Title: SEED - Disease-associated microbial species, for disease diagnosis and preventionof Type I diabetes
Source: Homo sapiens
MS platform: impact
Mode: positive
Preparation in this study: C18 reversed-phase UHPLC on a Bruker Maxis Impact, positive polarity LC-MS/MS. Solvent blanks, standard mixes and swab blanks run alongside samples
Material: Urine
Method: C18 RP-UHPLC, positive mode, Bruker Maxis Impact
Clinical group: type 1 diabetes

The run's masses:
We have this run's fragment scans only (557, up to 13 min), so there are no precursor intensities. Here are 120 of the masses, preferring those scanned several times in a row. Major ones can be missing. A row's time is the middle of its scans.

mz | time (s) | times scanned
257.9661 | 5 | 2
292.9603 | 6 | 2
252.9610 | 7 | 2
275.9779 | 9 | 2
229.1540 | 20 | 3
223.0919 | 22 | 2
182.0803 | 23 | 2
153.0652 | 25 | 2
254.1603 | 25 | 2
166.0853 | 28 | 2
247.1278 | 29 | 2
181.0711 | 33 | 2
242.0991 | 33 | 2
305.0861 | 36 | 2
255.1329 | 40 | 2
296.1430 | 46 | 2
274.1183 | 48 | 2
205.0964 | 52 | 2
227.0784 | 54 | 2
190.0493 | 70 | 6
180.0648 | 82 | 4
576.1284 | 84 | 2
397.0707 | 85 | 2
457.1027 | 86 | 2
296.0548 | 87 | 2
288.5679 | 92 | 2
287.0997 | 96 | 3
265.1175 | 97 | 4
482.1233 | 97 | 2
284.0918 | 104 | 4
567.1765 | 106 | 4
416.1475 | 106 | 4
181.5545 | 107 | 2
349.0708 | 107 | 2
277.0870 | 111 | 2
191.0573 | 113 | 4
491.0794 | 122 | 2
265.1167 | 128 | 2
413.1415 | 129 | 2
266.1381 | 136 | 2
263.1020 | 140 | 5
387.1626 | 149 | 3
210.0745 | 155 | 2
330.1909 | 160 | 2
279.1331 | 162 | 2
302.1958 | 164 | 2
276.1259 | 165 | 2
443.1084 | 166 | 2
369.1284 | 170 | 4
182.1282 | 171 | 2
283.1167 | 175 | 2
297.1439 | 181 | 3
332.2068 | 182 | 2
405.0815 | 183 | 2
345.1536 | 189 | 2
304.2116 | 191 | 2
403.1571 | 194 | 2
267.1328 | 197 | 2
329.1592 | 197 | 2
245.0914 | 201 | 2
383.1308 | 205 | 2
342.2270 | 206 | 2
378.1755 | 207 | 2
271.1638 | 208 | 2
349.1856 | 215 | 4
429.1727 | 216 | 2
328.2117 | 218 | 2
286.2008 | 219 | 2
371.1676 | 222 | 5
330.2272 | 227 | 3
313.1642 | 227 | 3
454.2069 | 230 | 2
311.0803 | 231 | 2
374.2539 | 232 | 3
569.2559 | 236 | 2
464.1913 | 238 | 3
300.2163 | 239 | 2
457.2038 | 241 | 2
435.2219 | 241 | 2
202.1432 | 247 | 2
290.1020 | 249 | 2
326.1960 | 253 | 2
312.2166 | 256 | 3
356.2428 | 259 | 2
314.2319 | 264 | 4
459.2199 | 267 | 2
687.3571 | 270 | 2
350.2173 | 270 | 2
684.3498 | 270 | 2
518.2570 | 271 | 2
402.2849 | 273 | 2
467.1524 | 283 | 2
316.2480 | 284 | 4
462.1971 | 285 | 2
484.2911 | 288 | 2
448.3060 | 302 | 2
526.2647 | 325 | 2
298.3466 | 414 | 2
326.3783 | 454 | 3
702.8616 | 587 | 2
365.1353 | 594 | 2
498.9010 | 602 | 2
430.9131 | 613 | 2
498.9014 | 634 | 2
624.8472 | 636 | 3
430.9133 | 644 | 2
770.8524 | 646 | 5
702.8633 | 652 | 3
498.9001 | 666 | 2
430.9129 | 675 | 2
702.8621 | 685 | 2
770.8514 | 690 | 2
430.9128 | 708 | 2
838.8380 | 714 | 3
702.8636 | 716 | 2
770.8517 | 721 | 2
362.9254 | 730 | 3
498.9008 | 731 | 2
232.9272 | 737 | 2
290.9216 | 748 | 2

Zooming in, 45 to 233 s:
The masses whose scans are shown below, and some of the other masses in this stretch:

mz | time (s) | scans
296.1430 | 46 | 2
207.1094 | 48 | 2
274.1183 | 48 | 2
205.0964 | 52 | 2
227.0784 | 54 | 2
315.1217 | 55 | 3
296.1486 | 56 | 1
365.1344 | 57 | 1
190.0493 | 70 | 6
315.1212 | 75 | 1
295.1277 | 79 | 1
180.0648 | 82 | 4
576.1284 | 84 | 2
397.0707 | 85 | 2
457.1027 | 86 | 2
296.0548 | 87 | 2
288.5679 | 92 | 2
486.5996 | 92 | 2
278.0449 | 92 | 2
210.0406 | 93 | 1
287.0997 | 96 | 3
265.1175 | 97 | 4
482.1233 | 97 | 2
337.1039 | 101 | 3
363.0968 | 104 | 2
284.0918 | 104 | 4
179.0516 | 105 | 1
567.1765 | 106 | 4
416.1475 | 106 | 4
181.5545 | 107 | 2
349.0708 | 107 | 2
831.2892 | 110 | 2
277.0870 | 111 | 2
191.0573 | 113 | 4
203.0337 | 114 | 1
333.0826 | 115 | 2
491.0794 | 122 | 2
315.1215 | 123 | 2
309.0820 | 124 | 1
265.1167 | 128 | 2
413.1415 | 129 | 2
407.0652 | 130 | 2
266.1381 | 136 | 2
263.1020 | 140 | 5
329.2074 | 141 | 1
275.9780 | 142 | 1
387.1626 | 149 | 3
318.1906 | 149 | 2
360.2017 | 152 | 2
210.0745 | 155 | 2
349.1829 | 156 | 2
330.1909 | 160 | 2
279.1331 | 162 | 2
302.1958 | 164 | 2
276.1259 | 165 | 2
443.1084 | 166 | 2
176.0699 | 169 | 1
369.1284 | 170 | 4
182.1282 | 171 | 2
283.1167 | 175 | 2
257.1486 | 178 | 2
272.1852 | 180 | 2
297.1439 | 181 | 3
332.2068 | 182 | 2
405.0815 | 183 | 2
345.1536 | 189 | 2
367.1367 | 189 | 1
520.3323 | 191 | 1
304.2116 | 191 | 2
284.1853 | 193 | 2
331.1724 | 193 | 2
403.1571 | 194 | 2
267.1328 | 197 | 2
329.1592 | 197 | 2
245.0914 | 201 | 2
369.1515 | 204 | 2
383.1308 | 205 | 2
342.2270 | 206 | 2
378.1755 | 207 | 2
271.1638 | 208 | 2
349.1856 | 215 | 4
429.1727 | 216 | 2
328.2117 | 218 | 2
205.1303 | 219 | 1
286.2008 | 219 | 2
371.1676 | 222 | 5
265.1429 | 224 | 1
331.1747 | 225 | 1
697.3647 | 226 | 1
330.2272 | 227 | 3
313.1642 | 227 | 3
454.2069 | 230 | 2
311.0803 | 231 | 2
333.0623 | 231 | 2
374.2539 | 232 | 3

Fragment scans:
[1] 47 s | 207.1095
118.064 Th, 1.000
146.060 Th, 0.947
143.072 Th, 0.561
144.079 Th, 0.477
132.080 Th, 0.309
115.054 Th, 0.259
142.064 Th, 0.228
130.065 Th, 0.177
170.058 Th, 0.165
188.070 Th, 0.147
[M+Na]+ of C9H16N2O2, probably N-[3-(2-oxopyrrolidin-1-yl)propyl]acetamide, CC(=O)NCCCN1CCCC1=O. Another ion of the same compound would help confirm this.
Peak formulas, by exact mass:
115.054: C9H7+
118.064: C8H8N+
130.065: C9H8N+
132.080: C9H10N+
144.079: C8H11NNa+ (CH5NO2 lost)

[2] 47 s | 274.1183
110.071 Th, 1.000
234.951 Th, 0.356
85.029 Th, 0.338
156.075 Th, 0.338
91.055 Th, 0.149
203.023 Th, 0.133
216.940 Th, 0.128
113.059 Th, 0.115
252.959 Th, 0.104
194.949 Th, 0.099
Tentatively O=C(Cc1ccccc1)NC(Cc1cnc[nH]1)C(=O)O (C14H15N3O3, [M+H]+). Likely class: Carboxylic acids and derivatives.
Peak formulas, by exact mass:
85.029: C4H5O2+ (C10H11N3O lost)
91.055: C7H7+ (C7H9N3O3 lost)
110.071: C5H8N3+ (C9H8O3 lost)
113.059: C6H9O2+ (C8H7N3O lost)
156.075: C6H10N3O2+ (C8H6O lost)
Candidates for C14H15N3O3 [M+H]+, with the chance of each:
58% O=C(Cc1ccccc1)NC(Cc1cnc[nH]1)C(=O)O
42% none of these

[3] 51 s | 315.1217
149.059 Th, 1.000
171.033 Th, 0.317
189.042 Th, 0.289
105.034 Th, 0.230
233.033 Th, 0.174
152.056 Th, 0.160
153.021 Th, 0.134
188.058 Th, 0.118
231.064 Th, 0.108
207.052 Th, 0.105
Ion formula probably C18H19O5+. A better scan would help confirm this. Some main peaks are unassigned, so the spectrum may be mixed.

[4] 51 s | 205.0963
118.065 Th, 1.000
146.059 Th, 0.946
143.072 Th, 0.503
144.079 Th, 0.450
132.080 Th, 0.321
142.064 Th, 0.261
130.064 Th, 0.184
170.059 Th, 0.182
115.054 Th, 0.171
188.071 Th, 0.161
Neutral formula C11H12N2O2 ([M+H]+); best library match Tryptophan, SMILES NC(Cc1c[nH]c2ccccc12)C(=O)O. Class: Indoles and derivatives.
Peak formulas, by exact mass:
115.054: C9H7+ (C2H6N2O2 lost)
118.065: C8H8N+ (C3H5NO2 lost)
130.064: C9H8N+ indolylmethyl (quinolinium)
132.080: C9H10N+ (C2H3NO2 lost)
142.064: C10H8N+ (CH5NO2 lost)
144.079: C10H10N+ (CH3NO2 lost)
146.059: C9H8NO+ (C2H5NO lost)
170.059: C11H8NO+ (H2O + NH3 lost)
188.071: C11H10NO2+ (NH3 lost)

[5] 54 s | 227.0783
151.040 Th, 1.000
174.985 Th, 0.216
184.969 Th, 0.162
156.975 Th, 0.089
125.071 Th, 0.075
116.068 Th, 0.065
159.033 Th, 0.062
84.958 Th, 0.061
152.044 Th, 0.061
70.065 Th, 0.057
Appears at about the same time as scan 4, and the two masses fit one molecule, C11H12N2O2, as [M+H]+ there and [M+Na]+ here. So this ion is probably C11H12N2NaO2+.
Peak formulas, by exact mass:
70.065: C4H8N+ (C7H4NNaO2 lost)
116.068: C5H10NO2+ (C6H2NNa lost)
125.071: C6H9N2O+ (C5H3NaO lost)

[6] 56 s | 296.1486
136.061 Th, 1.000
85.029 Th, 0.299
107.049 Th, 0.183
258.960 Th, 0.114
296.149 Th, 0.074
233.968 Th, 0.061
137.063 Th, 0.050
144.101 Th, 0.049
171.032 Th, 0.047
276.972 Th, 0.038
Ion C15H22NO5+, likely [M+H]+ of C15H21NO5; structure open. A better scan would help confirm this.
Peak formulas, by exact mass:
85.029: C4H5O2+
107.049: C7H7O+ (C8H15NO4 lost)
136.061: C4H10NO4+ (C11H12O lost)
144.101: C7H14NO2+ (C8H8O3 lost)
296.149: C15H22NO5+ (precursor)
Candidates for C15H21NO5 [M+H]+, with the chance of each:
43% 4-hydroxyphenylacetoylcarnitine, C[N+](C)(C)CC(CC(=O)[O-])OC(=O)Cc1ccc(O)cc1
4% C[N+](C)(C)CC(CC(=O)[O-])OC(=O)Cc1cccc(O)c1 (in silico)
53% none of these

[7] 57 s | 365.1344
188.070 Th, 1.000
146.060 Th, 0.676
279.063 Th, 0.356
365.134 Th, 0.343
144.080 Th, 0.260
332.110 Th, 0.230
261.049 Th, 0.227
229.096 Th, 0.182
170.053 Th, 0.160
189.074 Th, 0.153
Likely calcium adduct ion: CaC16H25N2O5+.

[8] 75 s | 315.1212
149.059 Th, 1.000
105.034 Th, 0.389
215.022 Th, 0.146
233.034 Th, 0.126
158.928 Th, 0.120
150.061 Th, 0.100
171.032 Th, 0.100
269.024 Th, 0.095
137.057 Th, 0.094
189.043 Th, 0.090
[M+H]+ of C18H18O5, probably Diethylene glycol dibenzoate, O=C(OCCOCCOC(=O)c1ccccc1)c1ccccc1.
Peak formulas, by exact mass:
105.034: C7H5O+ benzoyl
137.057: C8H9O2+ (C10H10O3 lost)
149.059: C9H9O2+ (C9H10O3 lost)
Candidates for C18H18O5 [M+H]+, with the chance of each:
77% Diethylene glycol dibenzoate, O=C(OCCOCCOC(=O)c1ccccc1)c1ccccc1
23% none of these

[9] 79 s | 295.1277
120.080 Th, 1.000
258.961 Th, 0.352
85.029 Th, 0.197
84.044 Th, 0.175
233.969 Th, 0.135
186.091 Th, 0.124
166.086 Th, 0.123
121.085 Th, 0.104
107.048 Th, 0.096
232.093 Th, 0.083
Tentatively Glutamylphenylalanine, NC(CCC(=O)NC(Cc1ccccc1)C(=O)O)C(=O)O (C14H18N2O5, [M+H]+).
Peak formulas, by exact mass:
84.044: C4H6NO+
85.029: C4H5O2+
107.048: C7H7O+ (C7H12N2O4 lost)
120.080: C8H10N+ (C6H9NO5 lost)
166.086: C9H12NO2+ (C5H7NO3 lost)
186.091: C12H12NO+ (C2H7NO4 lost)
232.093: C13H14NO3+ (CH5NO2 lost)
Candidates for C14H18N2O5 [M+H]+, with the chance of each:
58% Glutamylphenylalanine, NC(CCC(=O)NC(Cc1ccccc1)C(=O)O)C(=O)O
42% none of these

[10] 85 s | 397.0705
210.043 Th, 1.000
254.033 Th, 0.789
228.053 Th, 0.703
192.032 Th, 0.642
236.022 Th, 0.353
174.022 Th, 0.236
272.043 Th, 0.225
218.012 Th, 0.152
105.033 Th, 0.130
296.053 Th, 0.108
Candidate ion formulas, none certain: C16H17N2O8S+, score 0.18.

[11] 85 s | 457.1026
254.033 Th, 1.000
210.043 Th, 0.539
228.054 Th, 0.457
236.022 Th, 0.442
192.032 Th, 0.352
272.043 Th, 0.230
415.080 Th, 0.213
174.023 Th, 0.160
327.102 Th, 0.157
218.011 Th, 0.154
Candidate ion formulas, none certain: C17H21N4O9S+, score 0.09.

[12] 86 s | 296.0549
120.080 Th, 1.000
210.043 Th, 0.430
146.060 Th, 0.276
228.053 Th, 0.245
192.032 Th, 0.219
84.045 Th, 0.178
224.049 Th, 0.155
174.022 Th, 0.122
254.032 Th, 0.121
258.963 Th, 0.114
Likely calcium adduct ion: CaC10H14N3O5+.

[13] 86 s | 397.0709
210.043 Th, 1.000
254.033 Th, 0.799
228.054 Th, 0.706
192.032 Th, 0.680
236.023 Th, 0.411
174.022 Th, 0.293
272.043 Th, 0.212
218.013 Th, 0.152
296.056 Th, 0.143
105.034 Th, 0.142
Candidate ion formulas, none certain: C16H17N2O8S+, score 0.19.

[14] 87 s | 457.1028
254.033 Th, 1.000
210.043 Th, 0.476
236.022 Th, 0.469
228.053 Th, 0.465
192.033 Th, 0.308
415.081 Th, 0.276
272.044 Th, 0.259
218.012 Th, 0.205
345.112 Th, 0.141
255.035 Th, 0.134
Candidate ion formulas, none certain: C17H21N4O9S+, score 0.13.

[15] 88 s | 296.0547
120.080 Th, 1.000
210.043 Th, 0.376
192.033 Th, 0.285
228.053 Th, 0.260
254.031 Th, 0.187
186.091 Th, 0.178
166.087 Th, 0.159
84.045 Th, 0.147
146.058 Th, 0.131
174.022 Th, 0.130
Likely calcium adduct ion: CaC10H14N3O5+.

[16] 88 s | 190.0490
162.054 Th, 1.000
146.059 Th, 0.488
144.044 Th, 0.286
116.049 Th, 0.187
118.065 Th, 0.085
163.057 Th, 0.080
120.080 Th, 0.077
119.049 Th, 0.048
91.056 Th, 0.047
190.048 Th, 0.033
[M+H]+ of C10H7NO3, probably Kynurenic acid, O=C(O)c1cc(=O)c2ccccc2[nH]1. Likely class: Quinolines and derivatives.
Peak formulas, by exact mass:
91.056: C7H7+ (C3HNO3 lost)
116.049: C8H6N+ (C2H2O3 lost)
118.065: C8H8N+ (C2O3 lost)
119.049: C8H7O+ (C2HNO2 lost)
144.044: C9H6NO+ (CH2O2 lost)
146.059: C9H8NO+ (CO2 lost)
162.054: C9H8NO2+ (CO lost)
190.048: C10H8NO3+ (precursor)
Candidates for C10H7NO3 [M+H]+, with the chance of each:
76% Kynurenic acid, O=C(O)c1cc(=O)c2ccccc2[nH]1
5% 8-hydroxy-2-quinolinecarboxylic acid, O=C(O)c1ccc2cccc(O)c2n1
19% none of these

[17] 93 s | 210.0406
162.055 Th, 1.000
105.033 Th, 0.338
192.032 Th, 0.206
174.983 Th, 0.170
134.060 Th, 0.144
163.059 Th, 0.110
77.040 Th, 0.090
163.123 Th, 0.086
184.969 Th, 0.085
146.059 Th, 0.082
Candidate ion formulas, none certain: C9H8NO5+, score 0.88. Top candidate: [M+H]+ of C9H7NO5. If C9H8NO5+: assigned product ions: 105.033 C7H5O+, 77.040 C6H5+.

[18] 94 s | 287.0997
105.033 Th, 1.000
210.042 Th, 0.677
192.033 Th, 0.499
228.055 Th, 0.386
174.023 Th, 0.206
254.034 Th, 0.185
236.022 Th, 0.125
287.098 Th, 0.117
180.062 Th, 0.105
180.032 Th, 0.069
C13H16N2O4, seen as [M+Na]+; assigned to Phenylacetylglutamine, NC(=O)CCC(NC(=O)Cc1ccccc1)C(=O)O. Some main peaks are unassigned, so the spectrum may be mixed.

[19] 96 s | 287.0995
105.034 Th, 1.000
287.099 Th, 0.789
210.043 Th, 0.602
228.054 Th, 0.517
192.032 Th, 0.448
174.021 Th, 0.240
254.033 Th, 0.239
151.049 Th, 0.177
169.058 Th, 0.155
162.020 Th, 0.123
The ion is C13H16N2NaO4+. A better scan would help confirm this.

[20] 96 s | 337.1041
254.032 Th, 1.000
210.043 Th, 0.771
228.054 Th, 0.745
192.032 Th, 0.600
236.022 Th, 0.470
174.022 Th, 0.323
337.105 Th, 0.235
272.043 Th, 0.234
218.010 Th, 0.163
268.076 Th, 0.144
Candidate ion formulas, none certain: C15H17N2O7+, score 0.37.

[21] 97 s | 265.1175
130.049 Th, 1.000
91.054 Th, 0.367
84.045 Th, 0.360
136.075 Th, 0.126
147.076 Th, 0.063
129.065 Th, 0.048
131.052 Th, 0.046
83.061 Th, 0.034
Elutes with scan 18, and the two masses fit one molecule, C13H16N2O4, as [M+Na]+ there and [M+H]+ here. Level 2: Phenylacetylglutamine | C13H16N2O4 | [M+H]+ | NC(=O)CCC(NC(=O)Cc1ccccc1)C(=O)O.
Peak formulas, by exact mass:
83.061: C4H7N2+ (C9H10O4 lost)
84.045: C4H6NO+ (C9H11NO3 lost)
91.054: C7H7+ benzyl/tropylium
129.065: C5H9N2O2+ (C8H8O2 lost)
130.049: C5H8NO3+ (C8H9NO lost)
136.075: C8H10NO+ (C5H7NO3 lost)
147.076: C5H11N2O3+ (C8H6O lost)

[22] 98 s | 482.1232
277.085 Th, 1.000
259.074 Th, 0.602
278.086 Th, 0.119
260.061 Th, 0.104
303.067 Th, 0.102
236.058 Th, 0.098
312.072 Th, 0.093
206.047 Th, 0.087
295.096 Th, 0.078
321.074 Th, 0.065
Candidate ion formulas, none certain: C21H25NO10P+, score 0.23.

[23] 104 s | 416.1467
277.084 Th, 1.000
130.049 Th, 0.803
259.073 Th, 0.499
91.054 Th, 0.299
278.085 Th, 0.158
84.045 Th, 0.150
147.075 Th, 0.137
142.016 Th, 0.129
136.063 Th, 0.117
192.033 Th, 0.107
Candidate ion formulas, none certain: C20H22N3O7+, score 0.27. By mass alone: 84.045 C4H6NO+.

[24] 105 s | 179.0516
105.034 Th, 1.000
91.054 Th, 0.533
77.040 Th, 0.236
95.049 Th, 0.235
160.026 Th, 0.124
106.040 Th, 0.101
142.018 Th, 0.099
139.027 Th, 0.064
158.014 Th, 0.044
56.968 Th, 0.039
Candidate ion formulas, none certain: C10H11OS+, score 0.65. Top candidate: [M+H]+ of C10H10OS. If C10H11OS+: peaks explained: 105.034 C7H5O+, 95.049 C6H7O+, 91.054 C7H7+, 77.040 C6H5+.

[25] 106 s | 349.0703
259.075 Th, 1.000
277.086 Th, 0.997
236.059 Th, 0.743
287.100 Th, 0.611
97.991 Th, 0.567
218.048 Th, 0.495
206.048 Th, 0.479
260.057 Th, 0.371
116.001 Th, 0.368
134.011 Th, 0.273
Likely calcium adduct ion: CaC14H17N2O6+.

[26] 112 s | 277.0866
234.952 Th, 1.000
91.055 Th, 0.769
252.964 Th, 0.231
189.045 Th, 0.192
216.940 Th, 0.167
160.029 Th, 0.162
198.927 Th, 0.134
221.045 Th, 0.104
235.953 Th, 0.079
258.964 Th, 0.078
Reads as inorganic or metal-containing ion.

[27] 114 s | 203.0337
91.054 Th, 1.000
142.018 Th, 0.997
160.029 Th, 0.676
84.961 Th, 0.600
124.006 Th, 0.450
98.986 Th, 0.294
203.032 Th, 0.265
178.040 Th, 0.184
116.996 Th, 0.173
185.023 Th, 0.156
Ion formula probably C11H7O4+. Some main peaks are unassigned, so the spectrum may be mixed.

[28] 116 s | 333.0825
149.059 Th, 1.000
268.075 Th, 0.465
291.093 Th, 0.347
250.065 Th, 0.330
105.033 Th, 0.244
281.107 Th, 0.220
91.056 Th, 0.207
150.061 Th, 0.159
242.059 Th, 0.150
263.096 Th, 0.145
Likely calcium adduct ion: CaC14H19N3O2S+.

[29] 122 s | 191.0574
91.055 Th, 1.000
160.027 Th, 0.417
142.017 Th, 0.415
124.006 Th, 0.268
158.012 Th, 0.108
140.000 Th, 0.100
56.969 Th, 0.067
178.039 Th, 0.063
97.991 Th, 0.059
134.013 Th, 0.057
Candidate ion formulas, none certain: C8H7N4O2+, score 0.16.

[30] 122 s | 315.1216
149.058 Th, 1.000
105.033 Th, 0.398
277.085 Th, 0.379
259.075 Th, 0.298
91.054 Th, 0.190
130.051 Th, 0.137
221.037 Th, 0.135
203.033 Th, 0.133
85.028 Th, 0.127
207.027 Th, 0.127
[M+H]+ of C18H18O5; a weak lead is Diethylene glycol dibenzoate, O=C(OCCOCCOC(=O)c1ccccc1)c1ccccc1 or something close to it. A better scan would help confirm this.
Peak formulas, by exact mass:
85.028: C4H5O2+
91.054: C7H7+
105.033: C7H5O+
149.058: C9H9O2+ (C9H10O3 lost)
203.033: C11H7O4+ (C7H12O lost)
207.027: C10H7O5+ (C8H12 lost)
Candidates for C18H18O5 [M+H]+, with the chance of each:
40% Diethylene glycol dibenzoate, O=C(OCCOCCOC(=O)c1ccccc1)c1ccccc1
60% none of these

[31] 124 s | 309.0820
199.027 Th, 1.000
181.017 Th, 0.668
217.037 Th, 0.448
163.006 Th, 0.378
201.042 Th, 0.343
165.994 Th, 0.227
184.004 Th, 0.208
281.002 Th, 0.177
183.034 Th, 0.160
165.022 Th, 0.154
Likely calcium adduct ion: CaC14H21O3S+.

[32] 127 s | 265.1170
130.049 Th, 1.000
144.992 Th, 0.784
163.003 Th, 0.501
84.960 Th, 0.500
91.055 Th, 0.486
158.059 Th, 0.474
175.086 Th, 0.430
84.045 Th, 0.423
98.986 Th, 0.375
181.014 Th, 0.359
[M+H]+ of C13H16N2O4, probably Phenylacetylglutamine, NC(=O)CCC(NC(=O)Cc1ccccc1)C(=O)O.
Peak formulas, by exact mass:
84.045: C4H6NO+ (C9H11NO3 lost)
91.055: C7H7+ benzyl/tropylium
130.049: C5H8NO3+ (C8H9NO lost)
158.059: C10H8NO+ (C3H9NO3 lost)
175.086: C10H11N2O+ (C3H6O3 lost)
Candidates for C13H16N2O4 [M+H]+, with the chance of each:
76% Phenylacetylglutamine, NC(=O)CCC(NC(=O)Cc1ccccc1)C(=O)O
24% none of these

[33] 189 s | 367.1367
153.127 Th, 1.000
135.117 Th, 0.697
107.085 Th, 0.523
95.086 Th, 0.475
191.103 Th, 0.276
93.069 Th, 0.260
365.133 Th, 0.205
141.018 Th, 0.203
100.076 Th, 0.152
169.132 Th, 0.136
Precursor loses C6H8O6 to 191.103.

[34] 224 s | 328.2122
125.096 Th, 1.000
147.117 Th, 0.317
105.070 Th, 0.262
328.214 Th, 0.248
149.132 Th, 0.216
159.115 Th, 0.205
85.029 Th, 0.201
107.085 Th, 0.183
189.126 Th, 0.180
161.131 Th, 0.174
Ion formula probably C17H30NO5+.
Peak formulas, by exact mass:
85.029: C4H5O2+
105.070: C8H9+
107.085: C8H11+
125.096: C8H13O+
147.117: C11H15+ (C6H15NO5 lost)
149.132: C11H17+ (C6H13NO5 lost)
159.115: C12H15+
161.131: C12H17+ (C5H13NO5 lost)
328.214: C17H30NO5+ (precursor)

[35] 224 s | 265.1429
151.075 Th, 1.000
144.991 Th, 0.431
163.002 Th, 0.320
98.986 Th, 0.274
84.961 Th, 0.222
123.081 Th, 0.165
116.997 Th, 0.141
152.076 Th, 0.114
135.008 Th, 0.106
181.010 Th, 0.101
Ion C15H21O4+, likely [M+H]+ of C15H20O4; structure open. Some main peaks are unassigned, so the spectrum may be mixed.

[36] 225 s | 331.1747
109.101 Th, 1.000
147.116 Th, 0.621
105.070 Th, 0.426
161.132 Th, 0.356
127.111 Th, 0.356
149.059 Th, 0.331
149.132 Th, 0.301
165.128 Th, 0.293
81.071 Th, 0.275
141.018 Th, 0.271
Ion formula probably C16H27O7+. Another ion of the same compound would help confirm this.
Peak formulas, by exact mass:
81.071: C6H9+
105.070: C8H9+
109.101: C8H13+
127.111: C8H15O+
141.018: C6H5O4+ (C10H22O3 lost)
147.116: C11H15+ (C5H12O7 lost)
149.059: C9H9O2+
149.132: C11H17+ (C5H10O7 lost)
161.132: C12H17+ (C4H10O7 lost)
165.128: C11H17O+ (C5H10O6 lost)

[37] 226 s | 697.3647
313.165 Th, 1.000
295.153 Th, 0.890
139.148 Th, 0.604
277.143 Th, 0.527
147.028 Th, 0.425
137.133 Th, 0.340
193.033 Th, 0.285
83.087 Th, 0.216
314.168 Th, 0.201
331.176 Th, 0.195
Ion formula probably C32H57O16+.
Peak formulas, by exact mass:
83.087: C6H11+
137.133: C10H17+
139.148: C10H19+
147.028: C5H7O5+
193.033: C6H9O7+
277.143: C16H21O4+
295.153: C16H23O5+
313.165: C16H25O6+
331.176: C16H27O7+

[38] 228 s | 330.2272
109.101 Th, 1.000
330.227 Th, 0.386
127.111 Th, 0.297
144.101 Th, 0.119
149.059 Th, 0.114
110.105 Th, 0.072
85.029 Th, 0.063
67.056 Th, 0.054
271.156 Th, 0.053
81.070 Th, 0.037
Ion C17H32NO5+, likely [M+H]+ of C17H31NO5; structure open.
Peak formulas, by exact mass:
67.056: C5H7+
85.029: C4H5O2+
109.101: C8H13+
127.111: C8H15O+
144.101: C7H14NO2+ (C10H18O3 lost)
149.059: C9H9O2+
271.156: C14H23O5+ (C3H9N lost)
330.227: C17H32NO5+ (precursor)

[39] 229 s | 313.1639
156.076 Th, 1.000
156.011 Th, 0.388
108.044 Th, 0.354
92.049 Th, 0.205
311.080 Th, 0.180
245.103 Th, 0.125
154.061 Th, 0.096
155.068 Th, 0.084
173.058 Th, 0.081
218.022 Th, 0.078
Ion formula probably C16H25O6+. A better scan would help confirm this. Some main peaks are unassigned, so the spectrum may be mixed.

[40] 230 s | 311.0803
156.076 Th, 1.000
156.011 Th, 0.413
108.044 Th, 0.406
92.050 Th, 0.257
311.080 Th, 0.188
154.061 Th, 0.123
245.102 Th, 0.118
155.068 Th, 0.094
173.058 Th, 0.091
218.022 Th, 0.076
[M+H]+ of C12H14N4O4S, probably Sulfadimethoxine, COc1cc(NS(=O)(=O)c2ccc(N)cc2)nc(OC)n1. Likely class: Benzene and substituted derivatives.
Peak formulas, by exact mass:
92.050: C6H6N+
108.044: C6H6NO+
154.061: C6H8N3O2+ (C6H7NO2S lost)
156.011: C6H6NO2S+ (C6H9N3O2 lost)
156.076: C6H10N3O2+ (C6H5NO2S lost)
218.022: C6H8N3O4S+ (C6H7N lost)
245.102: C12H13N4O2+ (H2O2S lost)
311.080: C12H15N4O4S+ (precursor)
Candidates for C12H14N4O4S [M+H]+, with the chance of each:
79% Sulfadimethoxine, COc1cc(NS(=O)(=O)c2ccc(N)cc2)nc(OC)n1
9% sulphamoprine, COc1cc(OC)nc(NS(=O)(=O)c2ccc(N)cc2)n1
5% Sulfadoxine, COc1ncnc(NS(=O)(=O)c2ccc(N)cc2)c1OC
7% none of these

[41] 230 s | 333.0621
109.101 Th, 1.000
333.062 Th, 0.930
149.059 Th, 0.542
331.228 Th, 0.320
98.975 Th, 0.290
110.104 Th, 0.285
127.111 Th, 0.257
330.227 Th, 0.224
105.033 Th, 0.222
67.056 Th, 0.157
Elutes with scan 40, and together they fit one molecule, C12H14N4O4S, as [M+H]+ there and [M+Na]+ here. Tentatively Sulfadimethoxine, COc1cc(NS(=O)(=O)c2ccc(N)cc2)nc(OC)n1 (C12H14N4O4S, [M+Na]+). Likely class: Benzene and substituted derivatives. Another ion of the same compound would help confirm this.
Peak formulas, by exact mass:
67.056: C5H7+
98.975: H3O4S+
105.033: C7H5O+
109.101: C8H13+
149.059: C9H9O2+ (C3H5N4NaO2S lost)
333.062: C12H14N4NaO4S+ (precursor)

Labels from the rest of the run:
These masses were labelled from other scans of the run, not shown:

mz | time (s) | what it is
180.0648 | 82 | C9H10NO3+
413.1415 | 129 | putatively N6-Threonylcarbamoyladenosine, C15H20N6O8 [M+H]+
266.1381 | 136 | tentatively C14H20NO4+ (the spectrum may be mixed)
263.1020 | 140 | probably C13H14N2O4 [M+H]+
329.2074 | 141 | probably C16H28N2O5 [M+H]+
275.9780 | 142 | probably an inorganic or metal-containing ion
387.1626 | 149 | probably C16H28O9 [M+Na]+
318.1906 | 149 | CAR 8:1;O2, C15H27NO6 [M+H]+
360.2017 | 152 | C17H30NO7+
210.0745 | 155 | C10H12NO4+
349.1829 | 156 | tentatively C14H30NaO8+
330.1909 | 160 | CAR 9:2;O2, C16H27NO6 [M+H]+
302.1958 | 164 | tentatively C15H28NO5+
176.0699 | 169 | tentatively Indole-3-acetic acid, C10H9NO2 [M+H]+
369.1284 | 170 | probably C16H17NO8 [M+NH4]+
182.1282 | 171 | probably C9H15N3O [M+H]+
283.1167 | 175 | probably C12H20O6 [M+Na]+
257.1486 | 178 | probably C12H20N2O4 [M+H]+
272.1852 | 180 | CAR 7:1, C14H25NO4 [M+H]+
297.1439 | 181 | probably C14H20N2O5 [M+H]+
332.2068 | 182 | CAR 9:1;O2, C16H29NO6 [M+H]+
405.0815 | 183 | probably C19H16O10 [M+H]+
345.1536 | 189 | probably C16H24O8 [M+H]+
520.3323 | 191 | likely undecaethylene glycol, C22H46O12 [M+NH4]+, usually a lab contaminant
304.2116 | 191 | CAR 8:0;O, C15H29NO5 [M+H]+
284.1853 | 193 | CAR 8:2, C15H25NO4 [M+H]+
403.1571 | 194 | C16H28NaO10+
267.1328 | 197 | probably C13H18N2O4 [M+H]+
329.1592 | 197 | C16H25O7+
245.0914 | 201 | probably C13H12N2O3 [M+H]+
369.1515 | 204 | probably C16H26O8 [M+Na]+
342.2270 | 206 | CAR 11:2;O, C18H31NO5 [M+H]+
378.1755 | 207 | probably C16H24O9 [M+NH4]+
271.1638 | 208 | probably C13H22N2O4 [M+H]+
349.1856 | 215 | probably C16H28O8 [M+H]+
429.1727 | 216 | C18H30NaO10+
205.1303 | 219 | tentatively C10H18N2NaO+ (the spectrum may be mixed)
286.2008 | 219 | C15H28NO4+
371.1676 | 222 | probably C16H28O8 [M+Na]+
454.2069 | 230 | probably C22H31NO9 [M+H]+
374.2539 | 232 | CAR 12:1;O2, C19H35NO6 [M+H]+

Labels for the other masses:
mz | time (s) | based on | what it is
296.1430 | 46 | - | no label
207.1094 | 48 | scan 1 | likely N-[3-(2-oxopyrrolidin-1-yl)propyl]acetamide, C9H16N2O2 [M+Na]+
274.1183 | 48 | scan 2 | tentatively O=C(Cc1ccccc1)NC(Cc1cnc[nH]1)C(=O)O, C14H15N3O3 [M+H]+
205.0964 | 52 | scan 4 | putatively Tryptophan, C11H12N2O2 [M+H]+
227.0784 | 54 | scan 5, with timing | probably [M+Na]+ of the molecule that gives 205.0964 (putatively Tryptophan)
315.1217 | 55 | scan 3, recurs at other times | tentatively C18H19O5+ (the spectrum may be mixed) (perhaps background, or a peak's tail)
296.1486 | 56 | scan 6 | probably C15H21NO5 [M+H]+
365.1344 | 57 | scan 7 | probably a calcium adduct ion
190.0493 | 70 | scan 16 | likely Kynurenic acid, C10H7NO3 [M+H]+
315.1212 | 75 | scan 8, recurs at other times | likely Diethylene glycol dibenzoate, C18H18O5 [M+H]+, usually a lab contaminant (perhaps background, or a peak's tail)
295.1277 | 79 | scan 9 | tentatively Glutamylphenylalanine, C14H18N2O5 [M+H]+
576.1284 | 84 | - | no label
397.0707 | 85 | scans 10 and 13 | no label
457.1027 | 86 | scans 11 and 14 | no label
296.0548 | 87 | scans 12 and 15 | probably a calcium adduct ion
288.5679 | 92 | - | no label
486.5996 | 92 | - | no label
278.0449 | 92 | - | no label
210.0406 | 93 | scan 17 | no label
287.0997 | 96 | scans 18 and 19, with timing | probably [M+Na]+ of the molecule that gives 265.1175 (putatively Phenylacetylglutamine)
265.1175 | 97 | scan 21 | putatively Phenylacetylglutamine, C13H16N2O4 [M+H]+
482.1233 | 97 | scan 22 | no label
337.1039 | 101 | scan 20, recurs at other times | no label (perhaps background, or a peak's tail)
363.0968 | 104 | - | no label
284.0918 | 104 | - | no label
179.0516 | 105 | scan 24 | no label
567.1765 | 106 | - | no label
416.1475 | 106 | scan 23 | no label
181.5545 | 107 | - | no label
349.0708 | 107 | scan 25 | probably a calcium adduct ion
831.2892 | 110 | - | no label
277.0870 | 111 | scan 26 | probably an inorganic or metal-containing ion
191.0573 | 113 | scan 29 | no label
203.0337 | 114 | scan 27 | tentatively C11H7O4+ (the spectrum may be mixed)
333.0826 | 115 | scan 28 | probably a calcium adduct ion
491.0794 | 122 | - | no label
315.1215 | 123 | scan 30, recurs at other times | tentatively Diethylene glycol dibenzoate or an isomer, C18H18O5 [M+H]+, usually a lab contaminant (perhaps background, or a peak's tail)
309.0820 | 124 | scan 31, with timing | probably [M+2Na-H]+ of the molecule that gives 265.1167 (likely Phenylacetylglutamine)
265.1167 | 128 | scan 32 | likely Phenylacetylglutamine, C13H16N2O4 [M+H]+
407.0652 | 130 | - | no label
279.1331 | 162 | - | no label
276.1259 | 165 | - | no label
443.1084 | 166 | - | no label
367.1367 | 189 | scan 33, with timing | probably [M+Na]+ of the molecule that gives 345.1536 (C16H24O8)
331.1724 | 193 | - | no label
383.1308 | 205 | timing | probably [M+Na]+ of the molecule that gives 378.1755 (C16H24O9)
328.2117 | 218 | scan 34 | tentatively C17H30NO5+
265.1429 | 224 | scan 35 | probably C15H20O4 [M+H]+ (the spectrum may be mixed)
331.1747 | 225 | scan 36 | tentatively C16H27O7+
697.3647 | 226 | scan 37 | tentatively C32H57O16+
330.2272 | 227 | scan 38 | probably C17H31NO5 [M+H]+
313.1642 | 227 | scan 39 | tentatively C16H25O6+ (the spectrum may be mixed)
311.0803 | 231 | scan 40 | likely Sulfadimethoxine, C12H14N4O4S [M+H]+, often an added standard
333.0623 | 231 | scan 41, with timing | probably [M+Na]+ of the molecule that gives 311.0803 (likely Sulfadimethoxine), often an added standard

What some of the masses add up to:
- At 52 s, 2 masses probably come from one molecule, putatively Tryptophan (C11H12N2O2): 205.0964 [M+H]+ and 227.0784 [M+Na]+.
- At 97 s, 2 masses probably come from one molecule, putatively Phenylacetylglutamine (C13H16N2O4): 265.1175 [M+H]+ and 287.0997 [M+Na]+.
- At 128 s, 2 masses probably come from one molecule, likely Phenylacetylglutamine (C13H16N2O4): 265.1167 [M+H]+ and 309.0820 [M+2Na-H]+.
- At 189 s, 2 masses probably come from one molecule, C16H24O8: 345.1536 [M+H]+ and 367.1367 [M+Na]+.
- At 207 s, 2 masses probably come from one molecule, C16H24O9: 378.1755 [M+NH4]+ and 383.1308 [M+Na]+.
- At 231 s, 2 masses probably come from one molecule, likely Sulfadimethoxine (C12H14N4O4S), often an added standard: 311.0803 [M+H]+ and 333.0623 [M+Na]+.